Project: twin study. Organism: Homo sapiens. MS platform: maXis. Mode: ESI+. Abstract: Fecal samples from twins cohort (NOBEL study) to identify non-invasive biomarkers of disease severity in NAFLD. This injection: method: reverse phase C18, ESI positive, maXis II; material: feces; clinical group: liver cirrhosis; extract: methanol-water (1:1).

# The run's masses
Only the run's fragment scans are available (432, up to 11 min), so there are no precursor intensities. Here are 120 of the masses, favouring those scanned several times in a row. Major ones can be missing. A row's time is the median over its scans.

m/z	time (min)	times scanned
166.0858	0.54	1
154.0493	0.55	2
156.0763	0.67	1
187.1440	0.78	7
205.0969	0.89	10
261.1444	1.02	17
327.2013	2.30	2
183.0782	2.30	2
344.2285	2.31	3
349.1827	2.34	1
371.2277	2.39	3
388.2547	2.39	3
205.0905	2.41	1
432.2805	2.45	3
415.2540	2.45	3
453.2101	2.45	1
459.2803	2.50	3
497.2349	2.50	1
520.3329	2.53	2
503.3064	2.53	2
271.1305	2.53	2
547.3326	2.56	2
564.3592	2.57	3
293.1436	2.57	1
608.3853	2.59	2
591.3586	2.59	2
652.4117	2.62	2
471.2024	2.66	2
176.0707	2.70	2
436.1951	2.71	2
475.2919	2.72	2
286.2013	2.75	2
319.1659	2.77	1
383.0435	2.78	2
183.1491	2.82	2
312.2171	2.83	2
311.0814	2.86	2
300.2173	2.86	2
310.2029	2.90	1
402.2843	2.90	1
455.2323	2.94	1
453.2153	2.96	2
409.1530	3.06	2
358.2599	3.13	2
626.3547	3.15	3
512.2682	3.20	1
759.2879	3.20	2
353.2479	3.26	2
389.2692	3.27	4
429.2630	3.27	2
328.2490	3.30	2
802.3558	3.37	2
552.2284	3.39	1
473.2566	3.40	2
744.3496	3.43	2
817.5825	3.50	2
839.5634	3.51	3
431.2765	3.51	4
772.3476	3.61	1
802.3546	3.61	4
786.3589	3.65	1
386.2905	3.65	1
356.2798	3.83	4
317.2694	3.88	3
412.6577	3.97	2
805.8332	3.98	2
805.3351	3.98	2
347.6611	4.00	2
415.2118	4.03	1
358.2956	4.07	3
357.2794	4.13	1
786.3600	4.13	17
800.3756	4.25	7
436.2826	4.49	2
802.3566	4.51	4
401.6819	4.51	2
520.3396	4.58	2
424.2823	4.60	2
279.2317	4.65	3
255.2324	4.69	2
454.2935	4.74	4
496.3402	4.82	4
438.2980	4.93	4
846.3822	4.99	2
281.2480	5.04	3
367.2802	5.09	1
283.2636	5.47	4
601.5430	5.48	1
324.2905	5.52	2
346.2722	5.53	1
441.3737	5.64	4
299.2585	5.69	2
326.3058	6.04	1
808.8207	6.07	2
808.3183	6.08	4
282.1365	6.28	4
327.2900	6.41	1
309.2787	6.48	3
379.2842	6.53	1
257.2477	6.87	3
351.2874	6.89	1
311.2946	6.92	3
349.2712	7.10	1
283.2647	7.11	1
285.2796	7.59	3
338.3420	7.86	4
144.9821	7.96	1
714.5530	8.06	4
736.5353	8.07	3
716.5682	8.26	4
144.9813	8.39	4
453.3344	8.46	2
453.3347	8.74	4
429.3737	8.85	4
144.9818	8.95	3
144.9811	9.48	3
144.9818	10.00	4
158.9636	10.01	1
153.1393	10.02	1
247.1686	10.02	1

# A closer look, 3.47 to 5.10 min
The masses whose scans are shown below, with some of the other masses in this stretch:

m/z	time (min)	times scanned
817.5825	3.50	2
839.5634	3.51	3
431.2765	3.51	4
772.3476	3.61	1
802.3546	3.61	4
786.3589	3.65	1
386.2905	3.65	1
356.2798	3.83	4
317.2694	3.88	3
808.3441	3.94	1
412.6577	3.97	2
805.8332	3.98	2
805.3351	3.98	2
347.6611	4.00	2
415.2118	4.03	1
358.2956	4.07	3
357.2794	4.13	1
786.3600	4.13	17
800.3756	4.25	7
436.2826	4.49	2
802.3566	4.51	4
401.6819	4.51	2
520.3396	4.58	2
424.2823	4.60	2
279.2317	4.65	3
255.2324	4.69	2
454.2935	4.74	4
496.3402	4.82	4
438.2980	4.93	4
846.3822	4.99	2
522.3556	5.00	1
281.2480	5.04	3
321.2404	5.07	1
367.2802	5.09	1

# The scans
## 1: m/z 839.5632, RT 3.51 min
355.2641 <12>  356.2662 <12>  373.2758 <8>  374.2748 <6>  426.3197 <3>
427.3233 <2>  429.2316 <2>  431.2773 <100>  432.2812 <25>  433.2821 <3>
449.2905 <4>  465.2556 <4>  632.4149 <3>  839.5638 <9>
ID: The ion is C48H80NaO10+. (p = 1.00)

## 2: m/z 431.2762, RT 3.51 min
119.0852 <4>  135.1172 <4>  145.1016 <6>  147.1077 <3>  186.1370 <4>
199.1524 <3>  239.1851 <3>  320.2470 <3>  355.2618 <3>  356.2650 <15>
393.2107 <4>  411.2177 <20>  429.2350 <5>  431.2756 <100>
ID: By mass alone: 145.1016 C11H13+, 135.1172 C10H15+, 119.0852 C9H11+.

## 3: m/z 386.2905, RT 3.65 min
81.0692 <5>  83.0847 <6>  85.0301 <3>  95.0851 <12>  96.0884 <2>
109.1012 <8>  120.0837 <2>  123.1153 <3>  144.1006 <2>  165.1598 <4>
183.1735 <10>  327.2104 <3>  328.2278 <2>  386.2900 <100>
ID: By mass alone: 109.1012 C8H13+, 95.0851 C7H11+, 83.0847 C6H11+, 81.0692 C6H9+. Ranked ion formulas (unconfirmed): C21H40NO5+, score 0.58.

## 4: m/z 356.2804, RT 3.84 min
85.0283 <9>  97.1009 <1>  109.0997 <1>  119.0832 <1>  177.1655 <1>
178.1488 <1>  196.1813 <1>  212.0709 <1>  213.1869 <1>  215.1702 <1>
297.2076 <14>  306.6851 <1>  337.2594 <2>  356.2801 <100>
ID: Precursor loses C3H9N to 297.2076. By mass alone: 97.1009 C7H13+, 85.0283 C4H5O2+.

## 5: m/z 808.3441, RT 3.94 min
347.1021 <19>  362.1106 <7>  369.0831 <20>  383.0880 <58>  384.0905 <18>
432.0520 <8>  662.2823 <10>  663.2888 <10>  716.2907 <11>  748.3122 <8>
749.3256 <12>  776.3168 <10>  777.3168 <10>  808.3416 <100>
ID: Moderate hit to Rifaximin, C1(OC)C=COC2(C)Oc3c(C)c(O)c4c(O)c(c5c(nc6cc(C)ccn65)c4c3C2=O)NC(=O)C(C)=CC=CC(C)C(O)C(C)C(O)C(C)C(OC(C)=O)C1C; C43H51N3O11 as [M+Na]+. The formula is firmer than the structure.

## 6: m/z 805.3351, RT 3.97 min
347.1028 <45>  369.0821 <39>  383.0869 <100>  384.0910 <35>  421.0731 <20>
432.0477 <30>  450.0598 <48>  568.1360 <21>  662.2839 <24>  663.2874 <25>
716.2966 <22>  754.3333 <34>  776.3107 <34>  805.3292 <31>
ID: Unknown.

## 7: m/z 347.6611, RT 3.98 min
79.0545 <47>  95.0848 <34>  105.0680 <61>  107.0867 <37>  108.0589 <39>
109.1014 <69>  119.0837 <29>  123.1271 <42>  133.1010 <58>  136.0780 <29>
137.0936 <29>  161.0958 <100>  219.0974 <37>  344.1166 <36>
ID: By mass alone: 133.1010 C10H13+, 109.1014 C8H13+, 95.0848 C7H11+, 79.0545 C6H7+.

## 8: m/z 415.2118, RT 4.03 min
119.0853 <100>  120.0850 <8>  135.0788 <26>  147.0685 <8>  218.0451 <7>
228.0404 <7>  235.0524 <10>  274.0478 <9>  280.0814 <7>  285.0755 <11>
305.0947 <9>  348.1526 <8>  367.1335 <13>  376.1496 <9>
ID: Likely formula C24H30O6 ([M+H]+, ion C24H31O6+). (p = 0.76)

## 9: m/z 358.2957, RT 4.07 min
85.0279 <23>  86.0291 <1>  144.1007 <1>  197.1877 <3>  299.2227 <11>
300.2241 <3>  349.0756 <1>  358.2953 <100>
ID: Fragment formulas: 299.2227 C17H31O4+, 144.1007 C7H14NO2+, 85.0279 C4H5O2+. Fragments are those of a acylcarnitine. Mass fits CAR 13:0, C20H39NO4, as [M+H]+. Branching and the place of the chain on the backbone are not determined.

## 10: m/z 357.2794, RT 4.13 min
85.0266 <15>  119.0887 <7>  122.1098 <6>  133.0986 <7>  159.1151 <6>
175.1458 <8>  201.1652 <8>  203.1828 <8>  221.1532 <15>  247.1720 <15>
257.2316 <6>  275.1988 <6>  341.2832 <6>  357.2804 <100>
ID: Assigned product ions: 275.1988 C18H27O2+, 221.1532 C14H21O2+. Tentative composition C24H37O2+. May be an in-source fragment.

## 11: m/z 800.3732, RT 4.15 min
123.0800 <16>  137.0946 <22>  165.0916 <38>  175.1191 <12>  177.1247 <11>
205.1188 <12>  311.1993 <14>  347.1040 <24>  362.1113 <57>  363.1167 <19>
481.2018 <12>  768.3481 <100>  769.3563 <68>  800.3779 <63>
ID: Precursor loses CH4O to 768.3481. Tentative composition C44H54N3O11+. A better scan would help confirm this. (p = 0.71).
Structure candidates for C44H53N3O11 [M+H]+, most likely first: COC1C=COC2(C)COc3c(C)c(O)c4c(O)c(c5c(nc6cc(C)ccn65)c4c3C2=O)NC(=O)C(C)=CC=CC(C)C(O)C(C)C(O)C(C)C(OC(C)=O)C1C (14%); none of these (86%)

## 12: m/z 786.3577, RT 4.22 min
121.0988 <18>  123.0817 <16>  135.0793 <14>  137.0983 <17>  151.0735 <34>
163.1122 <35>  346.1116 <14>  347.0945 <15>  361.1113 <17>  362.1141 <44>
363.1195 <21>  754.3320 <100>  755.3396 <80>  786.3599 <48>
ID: Precursor loses CH4O to 754.3320. [M+H]+ of C43H51N3O11; best candidate, uncertain: Rifaximin, COC1C=COC2(C)Oc3c(C)c(O)c4c(O)c(c5c(nc6cc(C)ccn65)c4c3C2=O)NC(=O)C(C)=CC=CC(C)C(O)C(C)C(O)C(C)C(OC(C)=O)C1C. (p = 0.61).
Structure candidates for C43H51N3O11 [M+H]+, most likely first: Rifaximin, COC1C=COC2(C)Oc3c(C)c(O)c4c(O)c(c5c(nc6cc(C)ccn65)c4c3C2=O)NC(=O)C(C)=CC=CC(C)C(O)C(C)C(O)C(C)C(OC(C)=O)C1C (61%); COC1C=COC2(C)Oc3c(C)c(O)c4c(c3C2=O)C(N)=C(Nc2ccccc2)C(=NC(=O)C(C)=CC=CC(C)C(O)C(C)C(O)C(C)C(OC(C)=O)C1C)C4=O (10%); COC(=O)C1C(C)C(OC)C=COC2(C)Oc3c(C)c(O)c4c(O)c(c5c(nc6cc(C)ccn65)c4c3C2=O)NC(=O)C(C)=CC=CC(C)C(O)C(C)C(O)C1C (3%); none of these (26%)

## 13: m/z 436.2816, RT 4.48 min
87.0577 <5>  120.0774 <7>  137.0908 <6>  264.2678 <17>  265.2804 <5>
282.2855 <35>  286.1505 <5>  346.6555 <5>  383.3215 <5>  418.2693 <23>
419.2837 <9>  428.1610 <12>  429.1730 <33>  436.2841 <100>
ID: Precursor loses H2O to 418.2693. Tentative composition C21H43NO6P+. A better scan would help confirm this.

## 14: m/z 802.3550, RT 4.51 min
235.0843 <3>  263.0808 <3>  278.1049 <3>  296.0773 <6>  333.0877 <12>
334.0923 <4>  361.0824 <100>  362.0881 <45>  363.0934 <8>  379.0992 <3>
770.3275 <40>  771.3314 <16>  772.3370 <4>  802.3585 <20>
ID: Precursor loses CH4O to 770.3275. Tentative composition C43H52N3O12+. (p = 0.58)

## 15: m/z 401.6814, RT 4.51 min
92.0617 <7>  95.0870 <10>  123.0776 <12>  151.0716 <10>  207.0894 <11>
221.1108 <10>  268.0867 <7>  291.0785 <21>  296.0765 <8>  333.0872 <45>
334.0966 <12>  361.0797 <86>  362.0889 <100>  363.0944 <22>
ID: Not annotated.

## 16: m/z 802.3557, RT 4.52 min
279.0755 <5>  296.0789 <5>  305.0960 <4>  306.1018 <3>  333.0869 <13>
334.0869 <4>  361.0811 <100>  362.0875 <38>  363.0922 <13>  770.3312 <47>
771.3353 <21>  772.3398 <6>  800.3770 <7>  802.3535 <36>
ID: Precursor loses CH4O to 770.3312. Tentative composition C43H52N3O12+. (p = 0.58)

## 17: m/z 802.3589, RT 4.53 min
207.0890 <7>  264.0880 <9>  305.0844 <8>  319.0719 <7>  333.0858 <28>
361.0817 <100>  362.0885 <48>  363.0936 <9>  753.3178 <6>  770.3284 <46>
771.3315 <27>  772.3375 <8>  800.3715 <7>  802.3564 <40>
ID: Tentative composition C43H52N3O12+. (p = 0.58)

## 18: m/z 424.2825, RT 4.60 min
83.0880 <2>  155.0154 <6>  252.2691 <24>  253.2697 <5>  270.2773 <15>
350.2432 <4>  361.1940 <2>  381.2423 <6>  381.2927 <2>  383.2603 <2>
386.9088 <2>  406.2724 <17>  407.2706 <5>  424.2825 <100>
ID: Precursor loses H2O to 406.2724. Tentatively the lipid LPE O-15:1 (C20H42NO6P, [M+H]+). A better scan would help confirm this. (p = 0.54)

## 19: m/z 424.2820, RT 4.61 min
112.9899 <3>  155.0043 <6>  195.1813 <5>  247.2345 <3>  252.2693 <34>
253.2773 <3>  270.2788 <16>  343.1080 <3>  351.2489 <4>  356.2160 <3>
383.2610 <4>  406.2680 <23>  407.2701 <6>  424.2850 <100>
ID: Ranked ion formulas (unconfirmed): C22H38N3O5+, score 0.16.

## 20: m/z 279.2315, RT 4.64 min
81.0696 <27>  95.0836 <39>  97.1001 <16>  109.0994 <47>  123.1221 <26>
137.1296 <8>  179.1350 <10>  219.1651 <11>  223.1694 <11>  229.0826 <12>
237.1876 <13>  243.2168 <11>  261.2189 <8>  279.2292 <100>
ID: Precursor loses C4H8 to 223.1694. By mass alone: 81.0696 C6H9+.

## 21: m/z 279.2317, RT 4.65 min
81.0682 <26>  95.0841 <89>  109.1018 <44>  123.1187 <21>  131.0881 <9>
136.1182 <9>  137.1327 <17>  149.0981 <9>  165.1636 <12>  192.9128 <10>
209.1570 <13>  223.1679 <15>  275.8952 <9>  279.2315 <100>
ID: Precursor loses C4H8 to 223.1679. Likely formula C18H30O2 ([M+H]+, ion C18H31O2+).

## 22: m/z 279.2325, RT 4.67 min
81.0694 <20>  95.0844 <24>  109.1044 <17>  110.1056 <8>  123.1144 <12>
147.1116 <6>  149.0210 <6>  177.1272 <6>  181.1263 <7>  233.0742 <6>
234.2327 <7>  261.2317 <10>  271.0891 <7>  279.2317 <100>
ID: Peaks explained: 177.1272 C12H17O+, 95.0844 C7H11+, 81.0694 C6H9+. The ion is C18H31O2+.

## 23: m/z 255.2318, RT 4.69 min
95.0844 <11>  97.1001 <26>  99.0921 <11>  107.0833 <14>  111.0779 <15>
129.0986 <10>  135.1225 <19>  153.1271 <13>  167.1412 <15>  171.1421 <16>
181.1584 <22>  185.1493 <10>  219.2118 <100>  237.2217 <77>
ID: Precursor loses H2O to 237.2217. Fragment formulas: 237.2217 C16H29O+, 181.1584 C12H21O+, 97.1001 C7H13+. The ion is C16H31O2+.

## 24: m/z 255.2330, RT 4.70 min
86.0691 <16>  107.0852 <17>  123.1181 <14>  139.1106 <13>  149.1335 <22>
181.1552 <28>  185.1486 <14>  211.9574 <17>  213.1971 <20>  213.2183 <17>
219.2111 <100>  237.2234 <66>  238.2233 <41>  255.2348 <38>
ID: Precursor loses 2 H2O to 219.2111. Tentative composition C16H31O2+. Some main peaks are unassigned, so the spectrum may be mixed.

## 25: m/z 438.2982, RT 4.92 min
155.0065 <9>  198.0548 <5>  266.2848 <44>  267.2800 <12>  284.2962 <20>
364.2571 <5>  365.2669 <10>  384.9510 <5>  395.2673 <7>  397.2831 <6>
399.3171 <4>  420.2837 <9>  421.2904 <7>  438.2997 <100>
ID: Tentatively the lipid LPE O-16:1 (C21H44NO6P, [M+H]+).

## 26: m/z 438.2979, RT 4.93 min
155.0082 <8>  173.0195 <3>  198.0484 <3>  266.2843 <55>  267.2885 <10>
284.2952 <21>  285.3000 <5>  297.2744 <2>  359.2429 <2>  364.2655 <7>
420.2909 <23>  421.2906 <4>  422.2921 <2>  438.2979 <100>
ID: Tentatively the lipid LPE O-16:1 (C21H44NO6P, [M+H]+). A better scan would help confirm this. (p = 0.60)

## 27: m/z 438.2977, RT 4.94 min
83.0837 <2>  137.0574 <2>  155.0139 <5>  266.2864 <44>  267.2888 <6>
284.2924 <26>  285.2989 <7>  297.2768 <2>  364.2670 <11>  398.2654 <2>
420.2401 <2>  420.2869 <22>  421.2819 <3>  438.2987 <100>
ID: Precursor loses H2O to 420.2869. The ion is C21H45NO6P+. A better scan would help confirm this.

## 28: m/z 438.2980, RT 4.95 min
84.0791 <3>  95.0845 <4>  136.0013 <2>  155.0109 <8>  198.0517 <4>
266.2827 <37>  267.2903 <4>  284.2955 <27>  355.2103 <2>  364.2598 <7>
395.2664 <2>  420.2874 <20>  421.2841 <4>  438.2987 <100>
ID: Precursor loses H2O to 420.2874. Tentatively the lipid LPE O-16:1 (C21H44NO6P, [M+H]+). (p = 0.57)

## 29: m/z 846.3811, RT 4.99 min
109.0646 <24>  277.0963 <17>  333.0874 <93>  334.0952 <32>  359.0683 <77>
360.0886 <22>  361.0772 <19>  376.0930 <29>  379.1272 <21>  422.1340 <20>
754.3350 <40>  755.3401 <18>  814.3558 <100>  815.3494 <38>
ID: Precursor loses CH4O to 814.3558.

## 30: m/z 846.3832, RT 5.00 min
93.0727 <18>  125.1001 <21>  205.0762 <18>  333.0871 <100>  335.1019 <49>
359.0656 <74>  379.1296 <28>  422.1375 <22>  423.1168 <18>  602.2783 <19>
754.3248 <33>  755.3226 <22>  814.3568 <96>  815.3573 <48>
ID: Precursor loses CH4O to 814.3568.

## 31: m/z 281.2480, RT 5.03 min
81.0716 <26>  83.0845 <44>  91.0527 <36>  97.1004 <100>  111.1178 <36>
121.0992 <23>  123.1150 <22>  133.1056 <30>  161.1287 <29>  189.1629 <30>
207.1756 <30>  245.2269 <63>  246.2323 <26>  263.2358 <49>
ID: Precursor loses 2 H2O to 245.2269. The ion is C18H33O2+. A better scan would help confirm this.

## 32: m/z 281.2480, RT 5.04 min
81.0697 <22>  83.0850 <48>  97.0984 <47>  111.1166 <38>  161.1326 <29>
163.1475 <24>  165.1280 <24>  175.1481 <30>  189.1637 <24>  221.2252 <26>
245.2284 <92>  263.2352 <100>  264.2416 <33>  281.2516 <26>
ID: Likely formula C18H32O2 ([M+H]+, ion C18H33O2+). (p = 0.82) Likely class: Fatty Acyls.

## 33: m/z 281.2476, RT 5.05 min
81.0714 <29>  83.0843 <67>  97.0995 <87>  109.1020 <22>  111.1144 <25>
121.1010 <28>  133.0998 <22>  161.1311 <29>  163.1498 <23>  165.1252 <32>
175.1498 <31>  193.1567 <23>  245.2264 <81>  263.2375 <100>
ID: Precursor loses H2O to 263.2375, 2 H2O to 245.2264. The ion is C18H33O2+. A better scan would help confirm this. Some main peaks are unassigned, so the spectrum may be mixed.

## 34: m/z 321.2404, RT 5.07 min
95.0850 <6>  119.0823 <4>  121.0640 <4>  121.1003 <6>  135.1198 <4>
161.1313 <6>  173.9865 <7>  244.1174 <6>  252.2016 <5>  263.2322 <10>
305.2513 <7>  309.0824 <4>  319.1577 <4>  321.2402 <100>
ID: Tentative composition C18H34NaO3+. A better scan would help confirm this.

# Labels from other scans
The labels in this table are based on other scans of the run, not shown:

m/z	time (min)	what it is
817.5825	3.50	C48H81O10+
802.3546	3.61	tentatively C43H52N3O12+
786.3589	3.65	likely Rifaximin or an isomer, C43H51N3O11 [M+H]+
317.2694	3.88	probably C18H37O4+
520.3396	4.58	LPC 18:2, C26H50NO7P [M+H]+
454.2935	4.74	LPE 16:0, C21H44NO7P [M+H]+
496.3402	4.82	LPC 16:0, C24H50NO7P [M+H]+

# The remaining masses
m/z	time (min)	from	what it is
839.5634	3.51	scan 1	C48H80NaO10+
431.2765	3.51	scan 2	unknown
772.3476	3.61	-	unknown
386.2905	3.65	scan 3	unknown
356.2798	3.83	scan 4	unknown
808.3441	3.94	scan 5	tentatively Rifaximin or an isomer, C43H51N3O11 [M+Na]+
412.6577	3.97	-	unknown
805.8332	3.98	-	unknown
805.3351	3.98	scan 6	unknown
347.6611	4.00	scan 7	unknown
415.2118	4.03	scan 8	probably C24H30O6 [M+H]+
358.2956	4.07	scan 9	CAR 13:0, C20H39NO4 [M+H]+
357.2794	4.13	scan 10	tentatively C24H37O2+
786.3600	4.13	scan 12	tentatively Rifaximin, C43H51N3O11 [M+H]+
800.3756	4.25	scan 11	tentatively C44H54N3O11+
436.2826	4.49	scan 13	tentatively C21H43NO6P+
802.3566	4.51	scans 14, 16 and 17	tentatively C43H52N3O12+
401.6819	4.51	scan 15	unknown
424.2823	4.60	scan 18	tentatively LPE O-15:1, C20H42NO6P [M+H]+
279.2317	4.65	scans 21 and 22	probably C18H30O2 [M+H]+
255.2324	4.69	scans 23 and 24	probably C16H31O2+
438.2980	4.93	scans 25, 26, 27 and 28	tentatively LPE O-16:1, C21H44NO6P [M+H]+
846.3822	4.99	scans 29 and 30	unknown
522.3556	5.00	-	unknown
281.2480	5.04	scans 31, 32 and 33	probably C18H32O2 [M+H]+
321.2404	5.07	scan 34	tentatively C18H34NaO3+
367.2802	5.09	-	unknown